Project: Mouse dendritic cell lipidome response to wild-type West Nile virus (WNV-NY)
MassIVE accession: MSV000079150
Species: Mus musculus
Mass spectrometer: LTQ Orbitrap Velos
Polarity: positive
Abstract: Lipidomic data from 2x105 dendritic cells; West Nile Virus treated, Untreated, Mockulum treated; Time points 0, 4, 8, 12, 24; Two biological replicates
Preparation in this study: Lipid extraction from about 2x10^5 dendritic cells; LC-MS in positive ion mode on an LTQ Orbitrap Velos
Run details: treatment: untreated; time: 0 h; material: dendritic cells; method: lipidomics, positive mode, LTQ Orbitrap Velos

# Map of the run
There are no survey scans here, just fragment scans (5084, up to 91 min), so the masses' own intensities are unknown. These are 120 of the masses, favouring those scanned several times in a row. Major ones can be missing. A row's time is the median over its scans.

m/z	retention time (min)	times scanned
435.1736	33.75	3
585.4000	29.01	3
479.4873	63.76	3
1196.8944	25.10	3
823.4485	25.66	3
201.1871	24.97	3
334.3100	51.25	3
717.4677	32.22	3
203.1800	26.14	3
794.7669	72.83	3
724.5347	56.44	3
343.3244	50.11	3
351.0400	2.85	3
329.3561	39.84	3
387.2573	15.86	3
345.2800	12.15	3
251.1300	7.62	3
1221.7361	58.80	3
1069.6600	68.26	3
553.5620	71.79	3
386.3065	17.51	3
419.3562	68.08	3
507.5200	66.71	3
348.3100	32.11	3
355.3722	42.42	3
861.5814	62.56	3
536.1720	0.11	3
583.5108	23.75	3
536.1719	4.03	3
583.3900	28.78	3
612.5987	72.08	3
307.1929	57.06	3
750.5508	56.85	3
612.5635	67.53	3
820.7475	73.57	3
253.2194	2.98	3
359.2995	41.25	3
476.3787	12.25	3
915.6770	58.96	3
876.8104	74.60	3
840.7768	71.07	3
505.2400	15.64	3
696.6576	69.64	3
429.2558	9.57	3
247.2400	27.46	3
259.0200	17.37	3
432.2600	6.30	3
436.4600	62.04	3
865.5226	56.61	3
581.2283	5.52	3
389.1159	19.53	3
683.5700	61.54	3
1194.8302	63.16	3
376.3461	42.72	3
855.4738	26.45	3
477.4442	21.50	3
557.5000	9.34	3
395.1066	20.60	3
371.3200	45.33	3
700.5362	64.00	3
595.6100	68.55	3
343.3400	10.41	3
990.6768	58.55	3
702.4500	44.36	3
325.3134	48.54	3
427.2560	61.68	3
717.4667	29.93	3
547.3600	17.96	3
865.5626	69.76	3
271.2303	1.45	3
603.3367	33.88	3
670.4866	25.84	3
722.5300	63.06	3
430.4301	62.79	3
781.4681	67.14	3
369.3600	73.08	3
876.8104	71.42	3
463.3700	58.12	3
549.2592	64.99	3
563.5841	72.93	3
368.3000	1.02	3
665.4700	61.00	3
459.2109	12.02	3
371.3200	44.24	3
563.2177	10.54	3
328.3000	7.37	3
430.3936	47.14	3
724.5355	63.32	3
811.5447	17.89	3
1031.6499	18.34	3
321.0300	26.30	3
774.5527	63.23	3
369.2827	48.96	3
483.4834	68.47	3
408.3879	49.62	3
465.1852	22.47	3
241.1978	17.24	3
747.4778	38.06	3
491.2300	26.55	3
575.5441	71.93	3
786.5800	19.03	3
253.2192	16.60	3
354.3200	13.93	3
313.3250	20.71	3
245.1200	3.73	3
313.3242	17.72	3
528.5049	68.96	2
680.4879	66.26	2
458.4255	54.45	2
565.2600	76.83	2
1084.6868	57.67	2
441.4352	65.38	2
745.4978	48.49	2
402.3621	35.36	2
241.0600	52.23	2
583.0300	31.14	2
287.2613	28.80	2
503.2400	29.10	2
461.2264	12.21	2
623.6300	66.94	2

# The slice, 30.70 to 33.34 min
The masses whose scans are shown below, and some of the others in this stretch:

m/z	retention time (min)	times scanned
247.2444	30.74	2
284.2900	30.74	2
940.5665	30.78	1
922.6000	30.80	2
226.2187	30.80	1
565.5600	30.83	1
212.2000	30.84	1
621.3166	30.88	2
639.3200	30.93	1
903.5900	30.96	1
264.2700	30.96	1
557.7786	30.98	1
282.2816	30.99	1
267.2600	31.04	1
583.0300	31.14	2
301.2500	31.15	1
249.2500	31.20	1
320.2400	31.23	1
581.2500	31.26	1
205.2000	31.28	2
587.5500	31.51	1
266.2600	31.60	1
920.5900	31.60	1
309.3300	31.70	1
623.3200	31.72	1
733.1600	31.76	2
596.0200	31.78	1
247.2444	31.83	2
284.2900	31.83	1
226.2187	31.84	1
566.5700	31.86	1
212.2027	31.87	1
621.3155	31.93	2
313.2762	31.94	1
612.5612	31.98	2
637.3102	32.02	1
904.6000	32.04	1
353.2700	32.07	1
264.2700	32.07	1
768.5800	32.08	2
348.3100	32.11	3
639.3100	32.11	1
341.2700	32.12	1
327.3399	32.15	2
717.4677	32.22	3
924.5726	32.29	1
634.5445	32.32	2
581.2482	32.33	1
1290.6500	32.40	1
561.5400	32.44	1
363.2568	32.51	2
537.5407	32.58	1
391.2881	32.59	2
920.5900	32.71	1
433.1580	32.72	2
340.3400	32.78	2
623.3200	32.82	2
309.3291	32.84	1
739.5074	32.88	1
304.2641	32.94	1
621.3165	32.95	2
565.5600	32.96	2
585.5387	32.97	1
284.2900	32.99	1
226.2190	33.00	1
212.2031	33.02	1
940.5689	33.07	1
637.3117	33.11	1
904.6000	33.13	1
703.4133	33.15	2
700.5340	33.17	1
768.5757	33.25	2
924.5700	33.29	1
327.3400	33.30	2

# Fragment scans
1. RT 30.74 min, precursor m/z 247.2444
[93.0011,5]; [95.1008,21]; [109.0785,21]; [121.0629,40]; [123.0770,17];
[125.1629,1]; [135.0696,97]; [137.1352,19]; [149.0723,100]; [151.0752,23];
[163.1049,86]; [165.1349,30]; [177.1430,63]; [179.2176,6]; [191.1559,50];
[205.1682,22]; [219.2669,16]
Ion formula C18H31+; adduct and structure open. A better scan would help confirm this. Some main peaks are unassigned, so the spectrum may be mixed.

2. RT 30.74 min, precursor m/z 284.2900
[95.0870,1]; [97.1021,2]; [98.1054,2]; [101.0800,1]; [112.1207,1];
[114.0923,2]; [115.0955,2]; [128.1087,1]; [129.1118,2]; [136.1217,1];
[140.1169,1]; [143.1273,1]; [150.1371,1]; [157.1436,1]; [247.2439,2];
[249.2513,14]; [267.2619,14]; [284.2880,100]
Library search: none. Formula: undetermined. Neutral losses: H2O + NH3 to 249.2513.

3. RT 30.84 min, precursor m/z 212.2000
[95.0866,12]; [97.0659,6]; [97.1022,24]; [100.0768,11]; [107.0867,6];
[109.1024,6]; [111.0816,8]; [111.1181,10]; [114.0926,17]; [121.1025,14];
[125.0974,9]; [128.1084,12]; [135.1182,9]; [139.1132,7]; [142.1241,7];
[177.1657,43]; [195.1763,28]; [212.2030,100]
Ion C13H26NO+, likely [M+H]+ of C13H25NO; structure open.
Assigned peaks:
  m/z 95.0866 C7H11+
  m/z 97.0659 C6H9O+
  m/z 97.1022 C7H13+
  m/z 100.0768 C5H10NO+
  m/z 107.0867 C8H11+
  m/z 109.1024 C8H13+
  m/z 111.0816 C7H11O+
  m/z 111.1181 C8H15+
  m/z 114.0926 C6H12NO+
  m/z 125.0974 C8H13O+
  m/z 128.1084 C7H14NO+
  m/z 135.1182 C10H15+
  m/z 139.1132 C9H15O+
  m/z 142.1241 C8H16NO+
  m/z 177.1657 C13H21+
  m/z 195.1763 C13H23O+
  m/z 212.2030 precursor

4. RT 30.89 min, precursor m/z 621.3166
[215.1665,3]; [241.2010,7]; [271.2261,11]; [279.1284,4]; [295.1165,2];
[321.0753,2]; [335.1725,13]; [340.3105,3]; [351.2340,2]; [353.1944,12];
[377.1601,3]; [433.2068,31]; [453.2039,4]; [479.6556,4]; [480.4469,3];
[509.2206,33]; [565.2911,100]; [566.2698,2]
Ion C33H51O7P2+, likely [M+H]+ of C33H50O7P2; structure open. Likely class: Benzene and substituted derivatives. A better scan would help confirm this.
Candidates for C33H50O7P2 [M+H]+, with the chance of each:
  CC(C)(C)c1ccc(OP2OCC3(CO2)COP(=O)(Oc2ccc(C(C)(C)C)cc2C(C)(C)C)OC3)c(C(C)(C)C)c1: 0.29
  CC(C)(C)c1ccc(OP2(=O)OCC3(CO2)COP(=O)(c2ccc(C(C)(C)C)cc2C(C)(C)C)OC3)c(C(C)(C)C)c1 (in silico): 0.03
  not listed: 0.68
Assigned peaks:
  m/z 353.1944 C19H30O4P+
  m/z 433.2068 C24H35O3P2+
  m/z 565.2911 C30H47O6P2+

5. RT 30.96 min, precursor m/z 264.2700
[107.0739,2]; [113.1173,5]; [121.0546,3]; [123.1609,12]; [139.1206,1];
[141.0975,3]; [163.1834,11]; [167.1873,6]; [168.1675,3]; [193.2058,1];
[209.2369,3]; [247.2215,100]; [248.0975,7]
Ion formula C18H34N+; adduct and structure open. Another ion of the same compound would help confirm this. Some main peaks are unassigned, so the spectrum may be mixed.

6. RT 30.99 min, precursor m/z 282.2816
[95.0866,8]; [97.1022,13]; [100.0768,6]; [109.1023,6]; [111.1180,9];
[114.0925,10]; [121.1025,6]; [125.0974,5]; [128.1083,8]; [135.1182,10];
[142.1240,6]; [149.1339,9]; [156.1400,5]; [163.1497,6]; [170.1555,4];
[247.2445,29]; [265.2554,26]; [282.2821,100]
A weak lead: FA 18:1 amide, C18H35NO, [M+H]+.
Assigned peaks:
  m/z 95.0866 C7H11+
  m/z 97.1022 C7H13+
  m/z 100.0768 C5H10NO+
  m/z 109.1023 C8H13+
  m/z 111.1180 C8H15+
  m/z 114.0925 C6H12NO+
  m/z 121.1025 C9H13+
  m/z 125.0974 C8H13O+
  m/z 128.1083 C7H14NO+
  m/z 135.1182 C10H15+
  m/z 142.1240 C8H16NO+
  m/z 149.1339 C11H17+
  m/z 156.1400 C9H18NO+
  m/z 170.1555 C10H20NO+
  m/z 247.2445 C18H31+
  m/z 265.2554 C18H33O+
  m/z 282.2821 precursor

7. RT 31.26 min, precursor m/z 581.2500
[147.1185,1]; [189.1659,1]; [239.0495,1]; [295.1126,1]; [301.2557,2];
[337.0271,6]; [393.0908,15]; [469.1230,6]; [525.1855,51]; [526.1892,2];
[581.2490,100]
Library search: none. Tentative formulas, best first: C25H41O15+ 0.39. Neutral losses: C4H8 to 525.1855.

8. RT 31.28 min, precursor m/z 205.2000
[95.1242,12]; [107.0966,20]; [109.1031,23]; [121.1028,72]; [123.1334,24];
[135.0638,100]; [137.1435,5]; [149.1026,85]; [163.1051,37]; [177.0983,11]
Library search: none. Formula: undetermined.

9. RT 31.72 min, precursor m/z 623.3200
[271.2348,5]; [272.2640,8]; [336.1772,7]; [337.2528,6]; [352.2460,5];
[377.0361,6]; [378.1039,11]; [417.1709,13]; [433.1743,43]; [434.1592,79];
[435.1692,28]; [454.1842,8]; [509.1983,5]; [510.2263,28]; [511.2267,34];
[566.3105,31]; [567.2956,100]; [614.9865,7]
Ion formula probably C33H51O7P2+. What was isolated is the M+2 isotope of that ion.

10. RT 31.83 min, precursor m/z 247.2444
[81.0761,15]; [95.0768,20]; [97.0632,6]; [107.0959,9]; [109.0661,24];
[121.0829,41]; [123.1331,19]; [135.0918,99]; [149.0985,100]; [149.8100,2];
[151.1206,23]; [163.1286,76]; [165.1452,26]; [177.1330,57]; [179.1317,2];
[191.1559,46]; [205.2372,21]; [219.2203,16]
Ion formula C18H31+; adduct and structure open. A better scan would help confirm this. Some main peaks are unassigned, so the spectrum may be mixed.

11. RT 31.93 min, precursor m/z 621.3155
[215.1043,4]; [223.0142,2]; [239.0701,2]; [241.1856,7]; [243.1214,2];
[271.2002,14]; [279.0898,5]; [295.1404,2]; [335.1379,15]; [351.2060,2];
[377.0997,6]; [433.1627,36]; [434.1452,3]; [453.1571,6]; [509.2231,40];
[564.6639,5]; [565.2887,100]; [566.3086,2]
Ion C33H51O7P2+, likely [M+H]+ of C33H50O7P2; structure open. A better scan would help confirm this.
Candidates for C33H50O7P2 [M+H]+, with the chance of each:
  CC(C)(C)c1ccc(OP2OCC3(CO2)COP(=O)(Oc2ccc(C(C)(C)C)cc2C(C)(C)C)OC3)c(C(C)(C)C)c1: 0.29
  CC(C)(C)c1ccc(OP2(=O)OCC3(CO2)COP(=O)(c2ccc(C(C)(C)C)cc2C(C)(C)C)OC3)c(C(C)(C)C)c1 (in silico): 0.03
  not listed: 0.68
Assigned peaks:
  m/z 433.1627 C19H31O7P2+
  m/z 509.2231 C26H39O6P2+
  m/z 565.2887 C30H47O6P2+

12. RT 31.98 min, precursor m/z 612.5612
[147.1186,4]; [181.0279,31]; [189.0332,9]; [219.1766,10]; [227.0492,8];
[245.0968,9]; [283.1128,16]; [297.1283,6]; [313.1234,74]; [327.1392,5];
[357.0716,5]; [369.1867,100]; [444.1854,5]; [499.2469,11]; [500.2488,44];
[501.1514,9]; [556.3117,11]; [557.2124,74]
Ion formula probably C37H74NO5+. A better scan would help confirm this. Some main peaks are unassigned, so the spectrum may be mixed.

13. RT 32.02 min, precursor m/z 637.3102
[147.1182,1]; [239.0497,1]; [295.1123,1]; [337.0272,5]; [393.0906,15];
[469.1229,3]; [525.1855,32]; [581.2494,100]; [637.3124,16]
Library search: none. Tentative formulas, best first: C29H49O15+ 0.42. Neutral losses: C4H8 to 581.2494.

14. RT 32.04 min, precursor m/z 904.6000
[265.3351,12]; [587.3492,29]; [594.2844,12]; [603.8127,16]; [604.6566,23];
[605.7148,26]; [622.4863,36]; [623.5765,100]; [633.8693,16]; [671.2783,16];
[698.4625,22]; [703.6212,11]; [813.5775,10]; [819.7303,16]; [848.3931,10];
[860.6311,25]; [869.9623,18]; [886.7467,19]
Ion formula probably C47H87NO13P+.
Assigned peaks:
  m/z 622.4863 C33H69NO7P+
  m/z 698.4625 C34H69NO11P+

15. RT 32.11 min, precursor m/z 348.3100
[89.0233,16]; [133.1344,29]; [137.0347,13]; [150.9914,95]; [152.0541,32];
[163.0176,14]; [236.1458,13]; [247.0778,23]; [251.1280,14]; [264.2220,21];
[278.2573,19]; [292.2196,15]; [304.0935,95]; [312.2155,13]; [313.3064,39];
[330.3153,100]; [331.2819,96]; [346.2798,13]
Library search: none. Formula: undetermined. Neutral losses: NH3 to 331.2819. Small ions: 133.1344 C6H17N2O+, 89.0233 C3H5O3+.

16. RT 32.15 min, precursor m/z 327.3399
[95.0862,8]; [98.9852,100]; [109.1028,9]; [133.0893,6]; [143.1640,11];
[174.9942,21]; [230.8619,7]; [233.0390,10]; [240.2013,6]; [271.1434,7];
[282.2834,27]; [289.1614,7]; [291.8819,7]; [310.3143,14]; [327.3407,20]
Ion formula probably C20H43N2O+. A better scan would help confirm this.

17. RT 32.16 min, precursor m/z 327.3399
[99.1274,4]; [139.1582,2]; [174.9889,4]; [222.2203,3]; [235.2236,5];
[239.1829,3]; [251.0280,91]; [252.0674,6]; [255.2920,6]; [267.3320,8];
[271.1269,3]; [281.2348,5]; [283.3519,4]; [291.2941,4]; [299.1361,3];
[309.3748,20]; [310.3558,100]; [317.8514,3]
Ion formula probably C20H43N2O+. A better scan would help confirm this. Some main peaks are unassigned, so the spectrum may be mixed.

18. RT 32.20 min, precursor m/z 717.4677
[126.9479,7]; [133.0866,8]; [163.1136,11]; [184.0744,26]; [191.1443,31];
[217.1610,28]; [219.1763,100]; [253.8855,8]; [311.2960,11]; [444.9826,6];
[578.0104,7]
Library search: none. Tentative formulas, best first: C34H69O15+ 0.20.

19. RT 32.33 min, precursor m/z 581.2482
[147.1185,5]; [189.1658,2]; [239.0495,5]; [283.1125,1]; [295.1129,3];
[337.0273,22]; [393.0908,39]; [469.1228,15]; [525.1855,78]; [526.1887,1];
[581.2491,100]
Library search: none. Tentative formulas, best first: C25H41O15+ 0.50. The first would be C25H40O15 as [M+H]+. Assuming C25H41O15+: assigned ions: 525.1855 C21H33O15+, 469.1228 C17H25O15+, 393.0908 C11H21O15+, 147.1185 C11H15+. Neutral losses: C4H8 to 525.1855.

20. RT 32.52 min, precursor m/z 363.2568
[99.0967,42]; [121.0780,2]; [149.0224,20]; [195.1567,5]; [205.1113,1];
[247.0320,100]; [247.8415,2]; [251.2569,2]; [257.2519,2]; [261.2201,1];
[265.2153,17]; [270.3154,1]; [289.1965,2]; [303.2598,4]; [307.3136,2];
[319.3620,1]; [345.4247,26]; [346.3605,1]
Ion formula C22H35O4+; adduct and structure open. A better scan would help confirm this. Some main peaks are unassigned, so the spectrum may be mixed.

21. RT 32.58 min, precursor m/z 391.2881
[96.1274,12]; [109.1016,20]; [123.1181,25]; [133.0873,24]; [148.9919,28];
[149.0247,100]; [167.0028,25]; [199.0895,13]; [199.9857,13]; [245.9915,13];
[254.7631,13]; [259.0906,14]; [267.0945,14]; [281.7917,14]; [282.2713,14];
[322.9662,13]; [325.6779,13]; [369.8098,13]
Ion formula probably C24H39O4+.

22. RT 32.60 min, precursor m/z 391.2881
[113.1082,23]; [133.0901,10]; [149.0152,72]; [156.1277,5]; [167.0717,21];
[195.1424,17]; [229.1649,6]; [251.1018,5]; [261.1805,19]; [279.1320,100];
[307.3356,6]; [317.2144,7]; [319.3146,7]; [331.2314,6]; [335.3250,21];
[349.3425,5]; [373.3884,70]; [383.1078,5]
Ion formula probably C24H39O4+. A better scan would help confirm this. Some main peaks are unassigned, so the spectrum may be mixed.

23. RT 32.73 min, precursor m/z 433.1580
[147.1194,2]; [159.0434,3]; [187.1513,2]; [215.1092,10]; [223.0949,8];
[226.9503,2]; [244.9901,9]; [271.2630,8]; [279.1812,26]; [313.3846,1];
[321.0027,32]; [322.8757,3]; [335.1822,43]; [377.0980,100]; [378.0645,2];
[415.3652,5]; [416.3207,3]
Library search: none. Formula: undetermined. Neutral losses: C4H8 to 377.0980, H3PO4 to 335.1822.

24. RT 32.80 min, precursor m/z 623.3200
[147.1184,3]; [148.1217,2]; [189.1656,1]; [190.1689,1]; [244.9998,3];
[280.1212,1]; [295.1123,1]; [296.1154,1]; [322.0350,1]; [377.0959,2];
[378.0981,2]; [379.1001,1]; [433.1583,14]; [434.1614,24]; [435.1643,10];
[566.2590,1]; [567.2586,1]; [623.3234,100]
Ion formula probably C33H51O7P2+. What was isolated is the M+2 isotope of that ion.

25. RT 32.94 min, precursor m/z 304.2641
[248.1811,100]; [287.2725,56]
Ion formula C18H35NNaO+; adduct and structure open. Another ion of the same compound would help confirm this.

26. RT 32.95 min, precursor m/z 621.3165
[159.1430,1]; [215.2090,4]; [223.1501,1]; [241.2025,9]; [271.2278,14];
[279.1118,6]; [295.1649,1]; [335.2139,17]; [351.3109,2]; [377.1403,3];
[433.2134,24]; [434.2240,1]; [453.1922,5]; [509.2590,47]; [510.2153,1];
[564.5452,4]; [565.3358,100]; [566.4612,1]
Ion formula C33H51O7P2+; adduct and structure open. A better scan would help confirm this.

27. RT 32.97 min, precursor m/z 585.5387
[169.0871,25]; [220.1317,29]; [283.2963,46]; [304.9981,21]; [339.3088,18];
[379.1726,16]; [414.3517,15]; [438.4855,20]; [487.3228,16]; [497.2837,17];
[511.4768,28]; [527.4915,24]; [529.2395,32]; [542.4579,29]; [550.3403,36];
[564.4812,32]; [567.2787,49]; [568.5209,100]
Ion formula probably C36H70N2NaO2+. Another ion of the same compound would help confirm this.

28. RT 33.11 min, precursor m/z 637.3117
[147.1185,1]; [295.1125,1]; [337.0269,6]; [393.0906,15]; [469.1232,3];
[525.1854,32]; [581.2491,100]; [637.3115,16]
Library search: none. Tentative formulas, best first: C29H49O15+ 0.38. Neutral losses: C4H8 to 581.2491.

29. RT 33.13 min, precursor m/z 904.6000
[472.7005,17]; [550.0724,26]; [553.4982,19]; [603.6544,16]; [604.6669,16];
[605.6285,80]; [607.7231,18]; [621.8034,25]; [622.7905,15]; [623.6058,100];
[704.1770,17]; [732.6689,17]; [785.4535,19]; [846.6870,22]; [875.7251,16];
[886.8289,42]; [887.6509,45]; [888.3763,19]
A weak lead: PI 38:4, C47H83O13P, [M+NH4]+.

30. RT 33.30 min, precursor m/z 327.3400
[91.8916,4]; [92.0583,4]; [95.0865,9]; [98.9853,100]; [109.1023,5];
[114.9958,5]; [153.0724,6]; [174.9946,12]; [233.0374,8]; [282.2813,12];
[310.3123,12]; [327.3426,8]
Ion formula probably C20H43N2O+. A better scan would help confirm this.

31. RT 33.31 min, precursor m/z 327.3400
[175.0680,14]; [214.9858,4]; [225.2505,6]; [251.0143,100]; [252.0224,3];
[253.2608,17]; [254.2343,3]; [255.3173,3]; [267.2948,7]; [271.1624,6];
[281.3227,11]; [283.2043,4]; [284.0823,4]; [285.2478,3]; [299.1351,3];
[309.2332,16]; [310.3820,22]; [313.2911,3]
Ion formula probably C20H43N2O+. A better scan would help confirm this. Some main peaks are unassigned, so the spectrum may be mixed.

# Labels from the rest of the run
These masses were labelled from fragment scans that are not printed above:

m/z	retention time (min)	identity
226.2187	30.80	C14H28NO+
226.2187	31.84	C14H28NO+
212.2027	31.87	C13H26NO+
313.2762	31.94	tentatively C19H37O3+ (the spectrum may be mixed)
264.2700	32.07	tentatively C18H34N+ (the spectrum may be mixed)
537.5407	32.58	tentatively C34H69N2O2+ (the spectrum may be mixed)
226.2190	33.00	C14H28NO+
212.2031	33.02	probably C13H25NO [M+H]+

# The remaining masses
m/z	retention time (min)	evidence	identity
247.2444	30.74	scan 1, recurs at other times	probably C18H31+ (the spectrum may be mixed) (perhaps background, or a peak's tail)
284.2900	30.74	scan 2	no label
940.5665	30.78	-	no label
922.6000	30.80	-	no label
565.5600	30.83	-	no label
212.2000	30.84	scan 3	probably C13H25NO [M+H]+
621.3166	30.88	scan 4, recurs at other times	probably C33H50O7P2 [M+H]+ (perhaps background, or a peak's tail)
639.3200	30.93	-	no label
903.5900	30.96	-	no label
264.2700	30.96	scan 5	probably C18H34N+ (the spectrum may be mixed)
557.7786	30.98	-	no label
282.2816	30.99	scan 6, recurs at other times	tentatively FA 18:1 amide, C18H35NO [M+H]+, usually a lab contaminant (perhaps background, or a peak's tail)
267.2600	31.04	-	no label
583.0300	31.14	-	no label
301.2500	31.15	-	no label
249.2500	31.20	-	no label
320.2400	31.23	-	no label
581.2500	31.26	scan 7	no label
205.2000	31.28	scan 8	no label
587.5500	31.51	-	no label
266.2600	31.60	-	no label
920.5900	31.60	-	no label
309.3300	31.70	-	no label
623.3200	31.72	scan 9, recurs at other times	perhaps an isotope peak of C33H51O7P2+ (perhaps background, or a peak's tail)
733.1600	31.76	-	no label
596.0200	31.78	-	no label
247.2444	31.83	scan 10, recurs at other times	probably C18H31+ (the spectrum may be mixed) (perhaps background, or a peak's tail)
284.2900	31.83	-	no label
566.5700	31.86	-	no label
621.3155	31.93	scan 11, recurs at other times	probably C33H50O7P2 [M+H]+ (perhaps background, or a peak's tail)
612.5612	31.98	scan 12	tentatively C37H74NO5+ (the spectrum may be mixed)
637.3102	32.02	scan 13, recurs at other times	no label (perhaps background, or a peak's tail)
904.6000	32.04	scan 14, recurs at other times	tentatively C47H87NO13P+ (perhaps background, or a peak's tail)
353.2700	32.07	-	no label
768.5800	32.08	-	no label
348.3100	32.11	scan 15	no label
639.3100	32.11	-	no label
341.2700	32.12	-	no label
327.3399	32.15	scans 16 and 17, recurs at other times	tentatively C20H43N2O+ (perhaps background, or a peak's tail)
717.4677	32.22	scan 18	no label
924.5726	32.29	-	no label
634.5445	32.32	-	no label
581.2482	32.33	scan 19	no label
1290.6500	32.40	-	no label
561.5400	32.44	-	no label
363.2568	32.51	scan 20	probably C22H35O4+ (the spectrum may be mixed)
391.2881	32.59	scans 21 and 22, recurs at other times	tentatively C24H39O4+ (perhaps background, or a peak's tail)
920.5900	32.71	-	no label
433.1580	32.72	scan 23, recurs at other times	no label (perhaps background, or a peak's tail)
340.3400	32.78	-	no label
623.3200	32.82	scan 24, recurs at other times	perhaps an isotope peak of C33H51O7P2+ (perhaps background, or a peak's tail)
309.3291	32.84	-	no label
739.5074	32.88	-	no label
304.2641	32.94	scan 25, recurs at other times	probably C18H35NNaO+ (perhaps background, or a peak's tail)
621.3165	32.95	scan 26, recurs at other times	probably C33H51O7P2+ (perhaps background, or a peak's tail)
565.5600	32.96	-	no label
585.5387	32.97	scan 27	tentatively C36H70N2NaO2+
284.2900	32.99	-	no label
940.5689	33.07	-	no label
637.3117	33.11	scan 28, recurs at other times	no label (perhaps background, or a peak's tail)
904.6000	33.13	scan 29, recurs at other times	tentatively PI 38:4, C47H83O13P [M+NH4]+ (perhaps background, or a peak's tail)
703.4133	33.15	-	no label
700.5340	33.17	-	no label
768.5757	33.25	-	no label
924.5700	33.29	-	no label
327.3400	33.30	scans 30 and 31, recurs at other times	tentatively C20H43N2O+ (perhaps background, or a peak's tail)